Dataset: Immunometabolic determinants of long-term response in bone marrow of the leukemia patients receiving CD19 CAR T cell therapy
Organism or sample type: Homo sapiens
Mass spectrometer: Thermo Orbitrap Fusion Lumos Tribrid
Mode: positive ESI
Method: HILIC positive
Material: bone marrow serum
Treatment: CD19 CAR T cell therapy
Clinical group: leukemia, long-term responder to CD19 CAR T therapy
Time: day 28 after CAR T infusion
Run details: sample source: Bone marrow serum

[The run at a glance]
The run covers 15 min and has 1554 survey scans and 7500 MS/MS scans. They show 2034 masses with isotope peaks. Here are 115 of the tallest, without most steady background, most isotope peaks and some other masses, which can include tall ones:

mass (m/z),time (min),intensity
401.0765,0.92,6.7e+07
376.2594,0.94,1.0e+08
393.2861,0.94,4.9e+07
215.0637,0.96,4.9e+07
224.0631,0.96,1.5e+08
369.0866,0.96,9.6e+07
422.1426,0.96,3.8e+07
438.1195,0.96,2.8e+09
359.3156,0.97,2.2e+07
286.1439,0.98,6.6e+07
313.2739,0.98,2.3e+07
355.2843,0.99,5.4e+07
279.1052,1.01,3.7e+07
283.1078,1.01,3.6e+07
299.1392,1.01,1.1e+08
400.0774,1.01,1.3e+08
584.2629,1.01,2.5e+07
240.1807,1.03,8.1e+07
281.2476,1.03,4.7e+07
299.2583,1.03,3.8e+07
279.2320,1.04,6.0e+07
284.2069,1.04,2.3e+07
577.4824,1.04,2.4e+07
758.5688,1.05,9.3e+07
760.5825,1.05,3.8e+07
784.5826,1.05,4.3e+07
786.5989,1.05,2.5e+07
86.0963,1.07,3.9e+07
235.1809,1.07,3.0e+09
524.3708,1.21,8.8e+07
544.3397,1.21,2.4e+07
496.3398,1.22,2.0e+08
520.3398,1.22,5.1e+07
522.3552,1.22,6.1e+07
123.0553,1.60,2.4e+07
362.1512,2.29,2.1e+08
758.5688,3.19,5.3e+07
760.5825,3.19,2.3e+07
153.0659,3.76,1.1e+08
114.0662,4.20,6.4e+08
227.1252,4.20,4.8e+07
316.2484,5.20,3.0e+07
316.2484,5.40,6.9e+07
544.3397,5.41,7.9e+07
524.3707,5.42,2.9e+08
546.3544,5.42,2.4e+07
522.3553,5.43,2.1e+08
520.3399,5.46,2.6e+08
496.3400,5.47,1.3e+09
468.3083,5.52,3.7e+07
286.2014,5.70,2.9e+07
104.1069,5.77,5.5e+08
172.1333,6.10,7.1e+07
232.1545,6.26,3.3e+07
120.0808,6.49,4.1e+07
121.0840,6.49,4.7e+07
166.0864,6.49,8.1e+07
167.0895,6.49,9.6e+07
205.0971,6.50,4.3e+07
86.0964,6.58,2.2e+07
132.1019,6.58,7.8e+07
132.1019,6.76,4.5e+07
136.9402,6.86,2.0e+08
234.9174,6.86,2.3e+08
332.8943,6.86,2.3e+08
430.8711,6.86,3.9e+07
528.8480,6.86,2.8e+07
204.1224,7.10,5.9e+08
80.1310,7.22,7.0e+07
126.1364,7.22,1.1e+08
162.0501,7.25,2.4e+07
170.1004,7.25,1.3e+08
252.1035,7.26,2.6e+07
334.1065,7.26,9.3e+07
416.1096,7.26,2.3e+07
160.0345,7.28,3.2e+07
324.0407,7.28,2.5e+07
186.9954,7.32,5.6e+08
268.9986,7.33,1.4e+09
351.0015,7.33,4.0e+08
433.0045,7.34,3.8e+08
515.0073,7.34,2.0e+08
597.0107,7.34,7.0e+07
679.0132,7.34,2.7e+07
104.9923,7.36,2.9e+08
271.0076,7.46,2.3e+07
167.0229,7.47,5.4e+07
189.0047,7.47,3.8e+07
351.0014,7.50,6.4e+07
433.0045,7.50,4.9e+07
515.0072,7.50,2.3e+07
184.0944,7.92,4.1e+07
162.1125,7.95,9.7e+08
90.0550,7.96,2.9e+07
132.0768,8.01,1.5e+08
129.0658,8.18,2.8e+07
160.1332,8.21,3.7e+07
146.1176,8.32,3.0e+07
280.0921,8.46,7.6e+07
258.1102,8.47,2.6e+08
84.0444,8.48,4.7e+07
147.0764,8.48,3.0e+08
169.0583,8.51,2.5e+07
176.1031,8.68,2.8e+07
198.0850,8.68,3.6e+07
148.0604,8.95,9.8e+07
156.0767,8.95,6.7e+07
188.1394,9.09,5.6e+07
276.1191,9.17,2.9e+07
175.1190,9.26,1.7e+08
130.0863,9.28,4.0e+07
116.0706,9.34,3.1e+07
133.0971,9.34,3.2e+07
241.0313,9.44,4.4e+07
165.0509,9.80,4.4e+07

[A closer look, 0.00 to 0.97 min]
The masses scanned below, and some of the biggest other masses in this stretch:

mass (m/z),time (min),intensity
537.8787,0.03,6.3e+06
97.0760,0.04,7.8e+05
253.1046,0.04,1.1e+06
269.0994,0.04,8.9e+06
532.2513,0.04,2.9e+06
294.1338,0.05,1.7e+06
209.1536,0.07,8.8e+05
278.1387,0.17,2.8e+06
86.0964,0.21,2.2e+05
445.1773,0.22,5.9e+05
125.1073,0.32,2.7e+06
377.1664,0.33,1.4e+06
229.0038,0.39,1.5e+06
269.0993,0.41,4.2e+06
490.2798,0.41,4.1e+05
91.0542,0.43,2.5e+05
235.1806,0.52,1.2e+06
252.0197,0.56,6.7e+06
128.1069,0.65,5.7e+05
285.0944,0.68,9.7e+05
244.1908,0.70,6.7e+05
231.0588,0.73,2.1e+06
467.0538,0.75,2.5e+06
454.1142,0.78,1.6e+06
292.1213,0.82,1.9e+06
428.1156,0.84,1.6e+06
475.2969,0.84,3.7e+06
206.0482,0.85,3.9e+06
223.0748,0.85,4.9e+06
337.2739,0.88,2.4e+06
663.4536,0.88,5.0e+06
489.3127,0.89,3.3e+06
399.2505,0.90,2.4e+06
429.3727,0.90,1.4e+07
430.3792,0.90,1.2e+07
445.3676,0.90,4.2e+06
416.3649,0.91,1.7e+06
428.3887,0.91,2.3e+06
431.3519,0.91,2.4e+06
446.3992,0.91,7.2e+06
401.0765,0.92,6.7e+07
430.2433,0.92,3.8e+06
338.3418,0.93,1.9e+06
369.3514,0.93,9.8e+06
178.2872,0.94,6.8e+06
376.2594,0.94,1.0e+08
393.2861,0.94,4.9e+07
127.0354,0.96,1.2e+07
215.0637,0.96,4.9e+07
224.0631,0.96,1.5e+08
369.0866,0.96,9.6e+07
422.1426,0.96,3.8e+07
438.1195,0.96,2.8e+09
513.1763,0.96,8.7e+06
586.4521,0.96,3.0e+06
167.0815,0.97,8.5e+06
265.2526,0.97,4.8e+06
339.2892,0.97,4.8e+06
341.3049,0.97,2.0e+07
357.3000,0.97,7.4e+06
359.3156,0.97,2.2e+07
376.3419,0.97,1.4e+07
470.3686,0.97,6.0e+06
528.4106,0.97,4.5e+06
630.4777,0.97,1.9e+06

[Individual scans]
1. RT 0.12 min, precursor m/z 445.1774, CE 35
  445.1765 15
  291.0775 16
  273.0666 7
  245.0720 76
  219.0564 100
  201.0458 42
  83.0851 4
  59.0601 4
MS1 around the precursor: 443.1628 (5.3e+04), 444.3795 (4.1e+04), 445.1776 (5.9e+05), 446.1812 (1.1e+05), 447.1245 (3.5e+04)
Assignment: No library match. Formula candidates: C24H30O6P+ 0.59. Under C24H30O6P+: assigned product ions: 291.0775 C15H16O4P+, 273.0666 C15H14O3P+, 83.0851 C6H11+.

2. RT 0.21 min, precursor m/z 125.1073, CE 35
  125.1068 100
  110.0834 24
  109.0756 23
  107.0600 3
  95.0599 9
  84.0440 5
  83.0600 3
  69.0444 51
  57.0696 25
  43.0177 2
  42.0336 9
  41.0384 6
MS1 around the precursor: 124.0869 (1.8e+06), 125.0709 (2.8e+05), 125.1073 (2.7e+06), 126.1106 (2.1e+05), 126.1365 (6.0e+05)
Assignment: Composition C7H13N2+; not identified further. Likely class: Azoles.
Fragment ions: m/z 125.1068 precursor; m/z 109.0756 C6H9N2+ loss of CH4; m/z 95.0599 C5H7N2+ loss of C2H6; m/z 83.0600 C4H7N2+ loss of C3H6; m/z 69.0444 C3H5N2+ loss of C4H8; m/z 57.0696 C4H9+ loss of C3H4N2; m/z 42.0336 C2H4N+ loss of C5H9N; m/z 41.0384 C3H5+ loss of C4H8N2

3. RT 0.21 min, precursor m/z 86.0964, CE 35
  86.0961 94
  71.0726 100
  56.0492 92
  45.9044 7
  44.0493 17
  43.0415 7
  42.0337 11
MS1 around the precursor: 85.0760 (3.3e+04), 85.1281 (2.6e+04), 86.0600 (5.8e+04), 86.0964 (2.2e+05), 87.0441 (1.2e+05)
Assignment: Composition C5H12N+; not identified further.
Fragment ions: m/z 86.0961 precursor; m/z 56.0492 C3H6N+ loss of C2H6; m/z 44.0493 C2H6N+ loss of C3H6; m/z 42.0337 C2H4N+ loss of C3H8

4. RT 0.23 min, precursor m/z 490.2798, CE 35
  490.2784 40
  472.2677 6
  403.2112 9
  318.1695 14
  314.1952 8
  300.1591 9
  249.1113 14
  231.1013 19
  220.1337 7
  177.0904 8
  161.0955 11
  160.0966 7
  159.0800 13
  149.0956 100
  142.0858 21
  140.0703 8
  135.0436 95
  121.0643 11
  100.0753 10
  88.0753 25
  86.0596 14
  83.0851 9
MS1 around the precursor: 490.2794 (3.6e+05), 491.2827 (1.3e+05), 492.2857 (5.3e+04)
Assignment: Composition C27H40NO7+; not identified further.
Fragment ions: m/z 490.2784 precursor; m/z 472.2677 C27H38NO6+ loss of H2O; m/z 403.2112 C23H31O6+ loss of C4H9NO; m/z 318.1695 C18H24NO4+; m/z 314.1952 C16H28NO5+; m/z 300.1591 C18H22NO3+; m/z 249.1113 C14H17O4+; m/z 231.1013 C14H15O3+; m/z 177.0904 C11H13O2+; m/z 161.0955 C11H13O+; m/z 160.0966 C7H14NO3+; m/z 159.0800 C11H11O+; m/z 149.0956 C10H13O+; m/z 142.0858 C7H12NO2+; m/z 140.0703 C7H10NO2+; m/z 135.0436 C8H7O2+; m/z 121.0643 C8H9O+; m/z 100.0753 C5H10NO+; m/z 88.0753 C4H10NO+; m/z 86.0596 C4H8NO+; m/z 83.0851 C6H11+

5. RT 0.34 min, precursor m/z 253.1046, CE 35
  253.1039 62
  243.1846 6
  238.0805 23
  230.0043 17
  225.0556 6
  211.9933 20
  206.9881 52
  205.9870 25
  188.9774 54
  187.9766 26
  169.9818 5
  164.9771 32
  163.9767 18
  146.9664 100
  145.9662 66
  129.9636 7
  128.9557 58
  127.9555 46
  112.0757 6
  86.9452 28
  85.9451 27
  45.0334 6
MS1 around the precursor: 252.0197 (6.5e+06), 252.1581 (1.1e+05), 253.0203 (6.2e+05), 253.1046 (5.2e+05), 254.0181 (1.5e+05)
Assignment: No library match. No formula scored well. Fragments with one fitting formula: 112.0757 C6H10NO+, 45.0334 C2H5O+. The spectrum may be mixed.

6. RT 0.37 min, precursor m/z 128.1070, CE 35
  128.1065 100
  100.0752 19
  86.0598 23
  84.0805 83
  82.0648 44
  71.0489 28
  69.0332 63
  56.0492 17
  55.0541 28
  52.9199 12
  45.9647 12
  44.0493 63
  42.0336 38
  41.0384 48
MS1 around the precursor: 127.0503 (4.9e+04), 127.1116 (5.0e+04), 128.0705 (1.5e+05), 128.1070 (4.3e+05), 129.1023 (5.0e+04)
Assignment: Composition C7H14NO+; not identified further.
Ranked candidates for C7H14NO [M]+: 1,1-dimethylpyrrolidin-1-ium-2-carbaldehyde, C[N+]1(C)CCCC1C=O (0.15); 1-ethyl-1-methylpyrrolidin-1-ium-2-one, CC[N+]1(C)CCCC1=O (0.04); none of these (0.81)
Fragment ions: m/z 128.1065 precursor; m/z 100.0752 C5H10NO+ loss of C2H4; m/z 86.0598 C4H8NO+ loss of C3H6; m/z 84.0805 C5H10N+ loss of C2H4O; m/z 82.0648 C5H8N+ loss of C2H6O; m/z 71.0489 C4H7O+ loss of C3H7N; m/z 69.0332 C4H5O+ loss of C3H9N; m/z 56.0492 C3H6N+ loss of C4H8O; m/z 55.0541 C4H7+ loss of C3H7NO; m/z 44.0493 C2H6N+ loss of C5H8O; m/z 42.0336 C2H4N+ loss of C5H10O; m/z 41.0384 C3H5+ loss of C4H9NO

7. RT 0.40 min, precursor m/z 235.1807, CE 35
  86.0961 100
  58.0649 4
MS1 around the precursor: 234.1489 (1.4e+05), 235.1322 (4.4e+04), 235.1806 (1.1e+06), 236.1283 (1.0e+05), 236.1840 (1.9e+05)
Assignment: Likely formula C14H22N2O ([M+H]+, ion C14H23N2O+).
Fragment ions: m/z 86.0961 C5H12N+; m/z 58.0649 C3H8N+

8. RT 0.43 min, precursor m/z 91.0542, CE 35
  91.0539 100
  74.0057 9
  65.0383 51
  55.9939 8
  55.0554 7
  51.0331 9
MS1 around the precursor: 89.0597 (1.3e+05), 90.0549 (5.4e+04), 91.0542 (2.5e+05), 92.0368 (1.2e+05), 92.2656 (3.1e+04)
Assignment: Ion formula probably C7H7+.
Fragment ions: m/z 91.0539 precursor; m/z 65.0383 C5H5+ loss of C2H2

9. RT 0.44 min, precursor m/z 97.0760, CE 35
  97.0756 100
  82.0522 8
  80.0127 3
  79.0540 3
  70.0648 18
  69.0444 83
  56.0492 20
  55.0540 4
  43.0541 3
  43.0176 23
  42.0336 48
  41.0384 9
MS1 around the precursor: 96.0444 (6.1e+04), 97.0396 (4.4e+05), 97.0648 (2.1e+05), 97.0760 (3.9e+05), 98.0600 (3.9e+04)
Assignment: Likely formula C5H8N2 ([M+H]+, ion C5H9N2+).
Fragment ions: m/z 97.0756 precursor; m/z 70.0648 C4H8N+ loss of HCN; m/z 69.0444 C3H5N2+ loss of C2H4; m/z 56.0492 C3H6N+ loss of C2H3N; m/z 55.0540 C4H7+ loss of CH2N2; m/z 42.0336 C2H4N+ loss of C3H5N; m/z 41.0384 C3H5+ loss of C2H4N2

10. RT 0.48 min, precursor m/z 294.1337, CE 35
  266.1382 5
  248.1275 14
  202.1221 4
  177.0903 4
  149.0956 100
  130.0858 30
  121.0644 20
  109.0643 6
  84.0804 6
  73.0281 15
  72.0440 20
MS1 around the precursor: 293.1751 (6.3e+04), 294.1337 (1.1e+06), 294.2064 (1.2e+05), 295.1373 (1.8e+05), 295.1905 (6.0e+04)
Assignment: Likely formula C15H19NO5 ([M+H]+, ion C15H20NO5+).
Fragment ions: m/z 266.1382 C14H20NO4+ loss of CO; m/z 248.1275 C14H18NO3+ loss of CH2O2; m/z 202.1221 C13H16NO+ loss of C2H4O4; m/z 149.0956 C10H13O+; m/z 130.0858 C6H12NO2+; m/z 121.0644 C8H9O+; m/z 109.0643 C7H9O+; m/z 84.0804 C5H10N+; m/z 73.0281 C3H5O2+; m/z 72.0440 C3H6NO+

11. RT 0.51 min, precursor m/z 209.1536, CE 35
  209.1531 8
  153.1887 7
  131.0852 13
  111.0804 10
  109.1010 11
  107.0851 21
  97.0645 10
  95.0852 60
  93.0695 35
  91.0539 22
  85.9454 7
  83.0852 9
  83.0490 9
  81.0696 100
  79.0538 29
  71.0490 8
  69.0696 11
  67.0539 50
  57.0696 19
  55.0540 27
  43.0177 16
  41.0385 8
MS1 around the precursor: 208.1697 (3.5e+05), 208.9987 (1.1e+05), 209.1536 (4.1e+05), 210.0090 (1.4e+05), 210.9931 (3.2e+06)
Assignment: Composition C13H21O2+; not identified further.
Fragment ions: m/z 209.1531 precursor; m/z 131.0852 C10H11+; m/z 111.0804 C7H11O+ loss of C6H10O; m/z 109.1010 C8H13+; m/z 107.0851 C8H11+; m/z 97.0645 C6H9O+; m/z 95.0852 C7H11+; m/z 93.0695 C7H9+; m/z 91.0539 C7H7+; m/z 83.0852 C6H11+; m/z 83.0490 C5H7O+; m/z 81.0696 C6H9+; m/z 79.0538 C6H7+; m/z 71.0490 C4H7O+; m/z 69.0696 C5H9+; m/z 67.0539 C5H7+; m/z 57.0696 C4H9+; m/z 55.0540 C4H7+; m/z 43.0177 C2H3O+; m/z 41.0385 C3H5+

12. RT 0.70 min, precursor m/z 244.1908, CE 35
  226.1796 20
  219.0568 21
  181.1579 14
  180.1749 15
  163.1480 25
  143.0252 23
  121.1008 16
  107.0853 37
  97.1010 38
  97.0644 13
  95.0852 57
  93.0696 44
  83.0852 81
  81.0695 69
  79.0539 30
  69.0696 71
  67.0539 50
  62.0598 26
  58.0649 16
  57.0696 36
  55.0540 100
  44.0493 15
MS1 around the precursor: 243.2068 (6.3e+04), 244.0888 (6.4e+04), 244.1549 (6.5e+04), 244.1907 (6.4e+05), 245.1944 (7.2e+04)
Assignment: Likely formula C13H25NO3 ([M+H]+, ion C13H26NO3+).
Fragment ions: m/z 226.1796 C13H24NO2+ loss of H2O; m/z 181.1579 C12H21O+ loss of CH5NO2; m/z 180.1749 C12H22N+ loss of CH2O2 + H2O; m/z 163.1480 C12H19+; m/z 121.1008 C9H13+; m/z 107.0853 C8H11+; m/z 97.1010 C7H13+; m/z 97.0644 C6H9O+; m/z 95.0852 C7H11+; m/z 93.0696 C7H9+; m/z 83.0852 C6H11+; m/z 81.0695 C6H9+; m/z 79.0539 C6H7+; m/z 69.0696 C5H9+; m/z 67.0539 C5H7+; m/z 62.0598 C2H8NO+; m/z 58.0649 C3H8N+; m/z 57.0696 C4H9+; m/z 55.0540 C4H7+; m/z 44.0493 C2H6N+

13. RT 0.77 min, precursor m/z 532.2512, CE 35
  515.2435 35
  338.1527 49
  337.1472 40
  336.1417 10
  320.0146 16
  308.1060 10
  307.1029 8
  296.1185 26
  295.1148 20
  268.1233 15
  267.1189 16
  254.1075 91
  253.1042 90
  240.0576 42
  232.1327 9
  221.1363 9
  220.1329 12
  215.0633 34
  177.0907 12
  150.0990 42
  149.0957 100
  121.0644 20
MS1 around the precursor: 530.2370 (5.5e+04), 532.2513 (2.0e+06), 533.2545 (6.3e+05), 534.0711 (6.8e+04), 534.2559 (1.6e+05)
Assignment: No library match. Formula candidates: C24H42N3O6S2+ 0.09. Fragments with one fitting formula: 149.0957 C10H13O+, 121.0644 C8H9O+.

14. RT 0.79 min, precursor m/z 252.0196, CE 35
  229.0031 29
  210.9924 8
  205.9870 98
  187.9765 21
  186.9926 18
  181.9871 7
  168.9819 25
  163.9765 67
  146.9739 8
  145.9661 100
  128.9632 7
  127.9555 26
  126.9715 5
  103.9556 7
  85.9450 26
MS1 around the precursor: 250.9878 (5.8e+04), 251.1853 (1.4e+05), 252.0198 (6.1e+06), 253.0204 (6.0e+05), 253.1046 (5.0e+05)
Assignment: Likely inorganic or metal-containing ion.

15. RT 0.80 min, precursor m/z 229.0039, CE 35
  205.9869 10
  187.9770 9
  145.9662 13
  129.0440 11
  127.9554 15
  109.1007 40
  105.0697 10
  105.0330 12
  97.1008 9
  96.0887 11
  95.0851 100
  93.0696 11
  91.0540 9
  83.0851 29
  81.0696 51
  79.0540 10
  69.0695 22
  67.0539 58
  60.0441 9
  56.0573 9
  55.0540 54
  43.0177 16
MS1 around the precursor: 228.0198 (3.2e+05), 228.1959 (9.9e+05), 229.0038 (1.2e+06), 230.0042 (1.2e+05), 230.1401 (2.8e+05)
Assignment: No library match. No formula scored well.

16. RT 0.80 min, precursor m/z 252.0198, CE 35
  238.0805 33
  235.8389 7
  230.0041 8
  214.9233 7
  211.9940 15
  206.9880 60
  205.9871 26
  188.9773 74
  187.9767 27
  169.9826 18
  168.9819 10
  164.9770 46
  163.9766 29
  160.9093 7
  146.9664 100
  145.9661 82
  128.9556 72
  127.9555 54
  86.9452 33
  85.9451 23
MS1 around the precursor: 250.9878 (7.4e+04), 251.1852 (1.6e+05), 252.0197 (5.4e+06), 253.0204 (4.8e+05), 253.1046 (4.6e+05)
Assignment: Likely inorganic or metal-containing ion.

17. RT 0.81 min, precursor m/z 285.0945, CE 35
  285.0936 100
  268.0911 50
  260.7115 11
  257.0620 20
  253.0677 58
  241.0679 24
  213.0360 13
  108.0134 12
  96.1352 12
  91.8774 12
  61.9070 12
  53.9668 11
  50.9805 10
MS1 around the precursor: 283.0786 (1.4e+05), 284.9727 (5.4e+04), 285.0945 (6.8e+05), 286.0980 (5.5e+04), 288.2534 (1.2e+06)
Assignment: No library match. Formula candidates: C17H17O2S+ 0.52; C11H18NaO7+ 0.41. Under C17H17O2S+: assigned product ions: 257.0620 C15H13O2S+, 253.0677 C16H13OS+, 241.0679 C15H13OS+, 213.0360 C13H9OS+. Neutral losses: C2H4 to 257.0620, CH4O to 253.0677.

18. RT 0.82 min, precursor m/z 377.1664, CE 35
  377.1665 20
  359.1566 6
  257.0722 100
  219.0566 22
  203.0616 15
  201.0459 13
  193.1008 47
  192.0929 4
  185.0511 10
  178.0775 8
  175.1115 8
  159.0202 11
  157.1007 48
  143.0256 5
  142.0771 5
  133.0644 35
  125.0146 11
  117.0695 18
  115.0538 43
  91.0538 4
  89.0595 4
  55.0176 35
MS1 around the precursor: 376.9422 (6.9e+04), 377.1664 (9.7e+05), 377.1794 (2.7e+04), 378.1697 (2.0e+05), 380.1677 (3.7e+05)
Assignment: Ion formula probably C24H26O2P+.

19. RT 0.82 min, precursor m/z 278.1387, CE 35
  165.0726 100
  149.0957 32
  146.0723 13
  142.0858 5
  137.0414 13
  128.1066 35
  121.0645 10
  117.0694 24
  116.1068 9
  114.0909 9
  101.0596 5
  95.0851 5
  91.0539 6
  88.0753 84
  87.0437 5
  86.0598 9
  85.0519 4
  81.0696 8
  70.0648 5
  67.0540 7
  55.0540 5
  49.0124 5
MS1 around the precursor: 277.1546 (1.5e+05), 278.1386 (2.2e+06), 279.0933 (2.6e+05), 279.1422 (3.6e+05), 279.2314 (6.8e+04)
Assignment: Likely formula C15H19NO4 ([M+H]+, ion C15H20NO4+). Likely class: Carboxylic acids and derivatives. This scan alone may not settle the call.
Fragment ions: m/z 149.0957 C10H13O+; m/z 146.0723 C10H10O+•; m/z 142.0858 C7H12NO2+; m/z 128.1066 C7H14NO+; m/z 121.0645 C8H9O+; m/z 117.0694 C9H9+; m/z 116.1068 C6H14NO+; m/z 114.0909 C6H12NO+; m/z 101.0596 C5H9O2+; m/z 95.0851 C7H11+; m/z 91.0539 C7H7+; m/z 88.0753 C4H10NO+; m/z 87.0437 C4H7O2+; m/z 86.0598 C4H8NO+; m/z 81.0696 C6H9+; m/z 70.0648 C4H8N+; m/z 67.0540 C5H7+; m/z 55.0540 C4H7+

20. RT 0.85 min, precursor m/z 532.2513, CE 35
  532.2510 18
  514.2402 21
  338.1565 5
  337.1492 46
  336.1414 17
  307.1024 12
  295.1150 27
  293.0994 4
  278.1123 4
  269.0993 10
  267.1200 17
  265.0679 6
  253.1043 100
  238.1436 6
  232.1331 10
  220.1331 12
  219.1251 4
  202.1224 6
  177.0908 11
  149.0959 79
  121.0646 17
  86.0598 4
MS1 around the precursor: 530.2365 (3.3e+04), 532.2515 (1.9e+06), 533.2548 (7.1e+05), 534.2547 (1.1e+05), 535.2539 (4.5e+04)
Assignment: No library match. Formula candidates: C26H39NNaO9+ 0.77. Top candidate: [M+Na]+ of C26H39NO9. Under C26H39NNaO9+: peaks explained: 514.2402 C26H37NNaO8+, 338.1565 C15H25NNaO6+, 336.1414 C15H23NNaO6+, 295.1150 C13H20NaO6+, 293.0994 C13H18NaO6+, 269.0993 C11H18NaO6+, 267.1200 C12H20NaO5+, 265.0679 C11H14NaO6+, 253.1043 C11H18NaO5+, 238.1436 C13H20NO3+, 232.1331 C14H18NO2+, 220.1331 C13H18NO2+, 202.1224 C13H16NO+, 177.0908 C11H13O2+, 149.0959 C10H13O+, 121.0646 C8H9O+, 86.0598 C4H8NO+.

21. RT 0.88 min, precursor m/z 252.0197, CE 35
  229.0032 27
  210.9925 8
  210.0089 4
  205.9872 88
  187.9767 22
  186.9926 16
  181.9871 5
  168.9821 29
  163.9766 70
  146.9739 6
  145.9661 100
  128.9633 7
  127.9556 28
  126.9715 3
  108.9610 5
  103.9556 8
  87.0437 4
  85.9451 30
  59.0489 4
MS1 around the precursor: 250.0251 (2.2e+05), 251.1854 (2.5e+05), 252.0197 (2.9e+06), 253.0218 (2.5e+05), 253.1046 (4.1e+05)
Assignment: Likely inorganic or metal-containing ion.

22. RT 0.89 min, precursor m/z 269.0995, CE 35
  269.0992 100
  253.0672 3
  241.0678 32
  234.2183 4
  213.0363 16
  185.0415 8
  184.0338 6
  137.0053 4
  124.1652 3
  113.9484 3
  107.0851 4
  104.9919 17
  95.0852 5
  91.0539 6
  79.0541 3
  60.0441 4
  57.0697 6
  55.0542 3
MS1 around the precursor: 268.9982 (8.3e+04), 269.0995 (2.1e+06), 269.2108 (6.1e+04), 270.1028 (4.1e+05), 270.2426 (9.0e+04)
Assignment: Likely 2,4-Diethyl-thioxanthen-9-one, CCc1cc(CC)c2sc3ccccc3c(=O)c2c1 or a close isomer (C17H16OS, [M+H]+).
Ranked candidates for C17H16OS [M+H]+: 2,4-Diethyl-thioxanthen-9-one, CCc1cc(CC)c2sc3ccccc3c(=O)c2c1 (0.41); 1,2-diethylthioxanthen-9-one, CCc1ccc2sc3ccccc3c(=O)c2c1CC (0.05); 2,7-diethylthioxanthen-9-one, CCc1ccc2sc3ccc(CC)cc3c(=O)c2c1 (0.03); 1,4-diethylthioxanthen-9-one, CCc1ccc(CC)c2c(=O)c3ccccc3sc12 (0.03); none of these (0.48)
Fragment ions: m/z 269.0992 precursor; m/z 253.0672 C16H13OS+ loss of CH4; m/z 241.0678 C15H13OS+ loss of C2H4; m/z 213.0363 C13H9OS+ loss of C4H8; m/z 185.0415 C12H9S+ loss of C5H8O; m/z 184.0338 C12H8S+•; m/z 137.0053 C7H5OS+; m/z 107.0851 C8H11+; m/z 95.0852 C7H11+; m/z 91.0539 C7H7+; m/z 79.0541 C6H7+; m/z 57.0697 C4H9+; m/z 55.0542 C4H7+

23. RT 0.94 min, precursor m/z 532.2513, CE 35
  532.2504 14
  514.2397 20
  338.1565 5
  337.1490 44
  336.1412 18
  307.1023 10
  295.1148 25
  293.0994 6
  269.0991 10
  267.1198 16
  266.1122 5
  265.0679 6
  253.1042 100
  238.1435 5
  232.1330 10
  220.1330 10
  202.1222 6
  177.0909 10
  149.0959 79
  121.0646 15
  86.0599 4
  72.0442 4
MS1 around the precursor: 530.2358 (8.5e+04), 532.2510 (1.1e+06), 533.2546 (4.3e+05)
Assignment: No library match. Formula candidates: C26H39NNaO9+ 0.78. Top candidate: [M+Na]+ of C26H39NO9. Under C26H39NNaO9+: assigned product ions: 514.2397 C26H37NNaO8+, 338.1565 C15H25NNaO6+, 337.1490 C14H25O9+, 336.1412 C15H23NNaO6+, 295.1148 C13H20NaO6+, 293.0994 C13H18NaO6+, 269.0991 C11H18NaO6+, 267.1198 C12H20NaO5+, 265.0679 C11H14NaO6+, 253.1042 C11H18NaO5+, 238.1435 C13H20NO3+, 232.1330 C14H18NO2+, 220.1330 C13H18NO2+, 202.1222 C13H16NO+, 177.0909 C11H13O2+, 149.0959 C10H13O+, 121.0646 C8H9O+, 86.0599 C4H8NO+, 72.0442 C3H6NO+. Neutral losses: H2O to 514.2397.

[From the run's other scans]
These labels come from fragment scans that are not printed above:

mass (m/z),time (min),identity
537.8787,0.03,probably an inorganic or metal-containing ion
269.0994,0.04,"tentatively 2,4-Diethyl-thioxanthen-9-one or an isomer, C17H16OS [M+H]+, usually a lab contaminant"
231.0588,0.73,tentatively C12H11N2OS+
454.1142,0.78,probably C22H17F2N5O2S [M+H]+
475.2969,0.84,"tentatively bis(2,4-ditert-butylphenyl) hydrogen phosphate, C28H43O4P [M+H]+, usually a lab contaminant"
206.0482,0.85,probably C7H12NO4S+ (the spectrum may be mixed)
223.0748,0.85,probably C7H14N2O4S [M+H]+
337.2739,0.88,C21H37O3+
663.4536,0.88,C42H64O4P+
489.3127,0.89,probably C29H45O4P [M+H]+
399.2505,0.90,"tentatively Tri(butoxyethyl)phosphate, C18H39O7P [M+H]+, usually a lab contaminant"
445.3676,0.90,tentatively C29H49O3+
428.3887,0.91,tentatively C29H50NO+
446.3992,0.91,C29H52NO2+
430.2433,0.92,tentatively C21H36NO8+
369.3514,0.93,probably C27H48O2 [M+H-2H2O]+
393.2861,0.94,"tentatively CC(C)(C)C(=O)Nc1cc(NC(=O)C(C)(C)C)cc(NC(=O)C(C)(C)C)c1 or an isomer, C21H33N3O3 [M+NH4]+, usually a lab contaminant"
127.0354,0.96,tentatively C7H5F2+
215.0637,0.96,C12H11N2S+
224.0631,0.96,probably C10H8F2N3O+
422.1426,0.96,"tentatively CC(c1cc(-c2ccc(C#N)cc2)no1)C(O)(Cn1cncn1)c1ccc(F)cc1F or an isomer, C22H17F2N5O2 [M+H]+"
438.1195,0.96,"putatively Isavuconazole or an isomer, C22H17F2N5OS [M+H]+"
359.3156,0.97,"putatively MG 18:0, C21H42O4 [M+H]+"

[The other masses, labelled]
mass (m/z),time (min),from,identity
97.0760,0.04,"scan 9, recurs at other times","probably C5H8N2 [M+H]+ (perhaps background, or a peak's tail)"
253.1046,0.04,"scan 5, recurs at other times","unknown (perhaps background, or a peak's tail)"
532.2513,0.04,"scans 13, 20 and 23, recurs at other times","unknown (perhaps background, or a peak's tail)"
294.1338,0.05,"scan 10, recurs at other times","probably C15H19NO5 [M+H]+ (perhaps background, or a peak's tail)"
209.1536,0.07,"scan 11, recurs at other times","C13H21O2+ (perhaps background, or a peak's tail)"
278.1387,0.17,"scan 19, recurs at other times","probably C15H19NO4 [M+H]+ (perhaps background, or a peak's tail)"
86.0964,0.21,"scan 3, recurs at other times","C5H12N+ (perhaps background, or a peak's tail)"
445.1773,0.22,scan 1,unknown
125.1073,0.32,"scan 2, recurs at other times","C7H13N2+ (perhaps background, or a peak's tail)"
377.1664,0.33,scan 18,tentatively C24H26O2P+
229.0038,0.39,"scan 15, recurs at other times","unknown (perhaps background, or a peak's tail)"
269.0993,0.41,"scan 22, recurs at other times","likely 2,4-Diethyl-thioxanthen-9-one or an isomer, C17H16OS [M+H]+, usually a lab contaminant (perhaps background, or a peak's tail)"
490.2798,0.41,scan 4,C27H40NO7+
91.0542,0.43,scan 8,tentatively C7H7+
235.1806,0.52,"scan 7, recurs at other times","probably C14H22N2O [M+H]+ (perhaps background, or a peak's tail)"
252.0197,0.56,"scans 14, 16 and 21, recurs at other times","probably an inorganic or metal-containing ion (perhaps background, or a peak's tail)"
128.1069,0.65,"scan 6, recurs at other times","C7H14NO+ (perhaps background, or a peak's tail)"
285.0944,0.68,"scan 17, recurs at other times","unknown (perhaps background, or a peak's tail)"
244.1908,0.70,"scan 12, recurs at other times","probably C13H25NO3 [M+H]+ (perhaps background, or a peak's tail)"
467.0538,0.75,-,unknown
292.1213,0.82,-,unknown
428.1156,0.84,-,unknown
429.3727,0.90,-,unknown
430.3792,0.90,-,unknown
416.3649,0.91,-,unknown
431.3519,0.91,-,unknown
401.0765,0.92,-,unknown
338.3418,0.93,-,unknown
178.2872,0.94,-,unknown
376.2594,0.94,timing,"probably [M+H]+ of the molecule that gives 393.2861 (C21H33N3O3), usually a lab contaminant"
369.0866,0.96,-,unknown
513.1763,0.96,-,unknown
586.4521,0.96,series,"likely an ethoxylated polymer, one of a series 44.026 Da apart in neutral mass"
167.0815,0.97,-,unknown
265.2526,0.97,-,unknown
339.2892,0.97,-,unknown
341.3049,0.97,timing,probably [M+H-H2O]+ of the molecule that gives 359.3156 (putatively MG 18:0)
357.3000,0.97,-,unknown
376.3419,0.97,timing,probably [M+NH4]+ of the molecule that gives 359.3156 (putatively MG 18:0)
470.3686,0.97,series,"likely an ethoxylated polymer, one of a series 44.026 Da apart in neutral mass"
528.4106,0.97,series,"likely an ethoxylated polymer, one of a series 44.026 Da apart in neutral mass"
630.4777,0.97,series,"likely an ethoxylated polymer, one of a series 44.026 Da apart in neutral mass"

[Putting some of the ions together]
- At 0.94 min, 2 masses probably come from one molecule, tentatively CC(C)(C)C(=O)Nc1cc(NC(=O)C(C)(C)C)cc(NC(=O)C(C)(C)C)c1 or an isomer (C21H33N3O3), usually a lab contaminant: 393.2861 [M+NH4]+ and 376.2594 [M+H]+.
- At 0.97 min, 3 masses probably come from one molecule, putatively MG 18:0 (C21H42O4): 359.3156 [M+H]+, 376.3419 [M+NH4]+ and 341.3049 [M+H-H2O]+.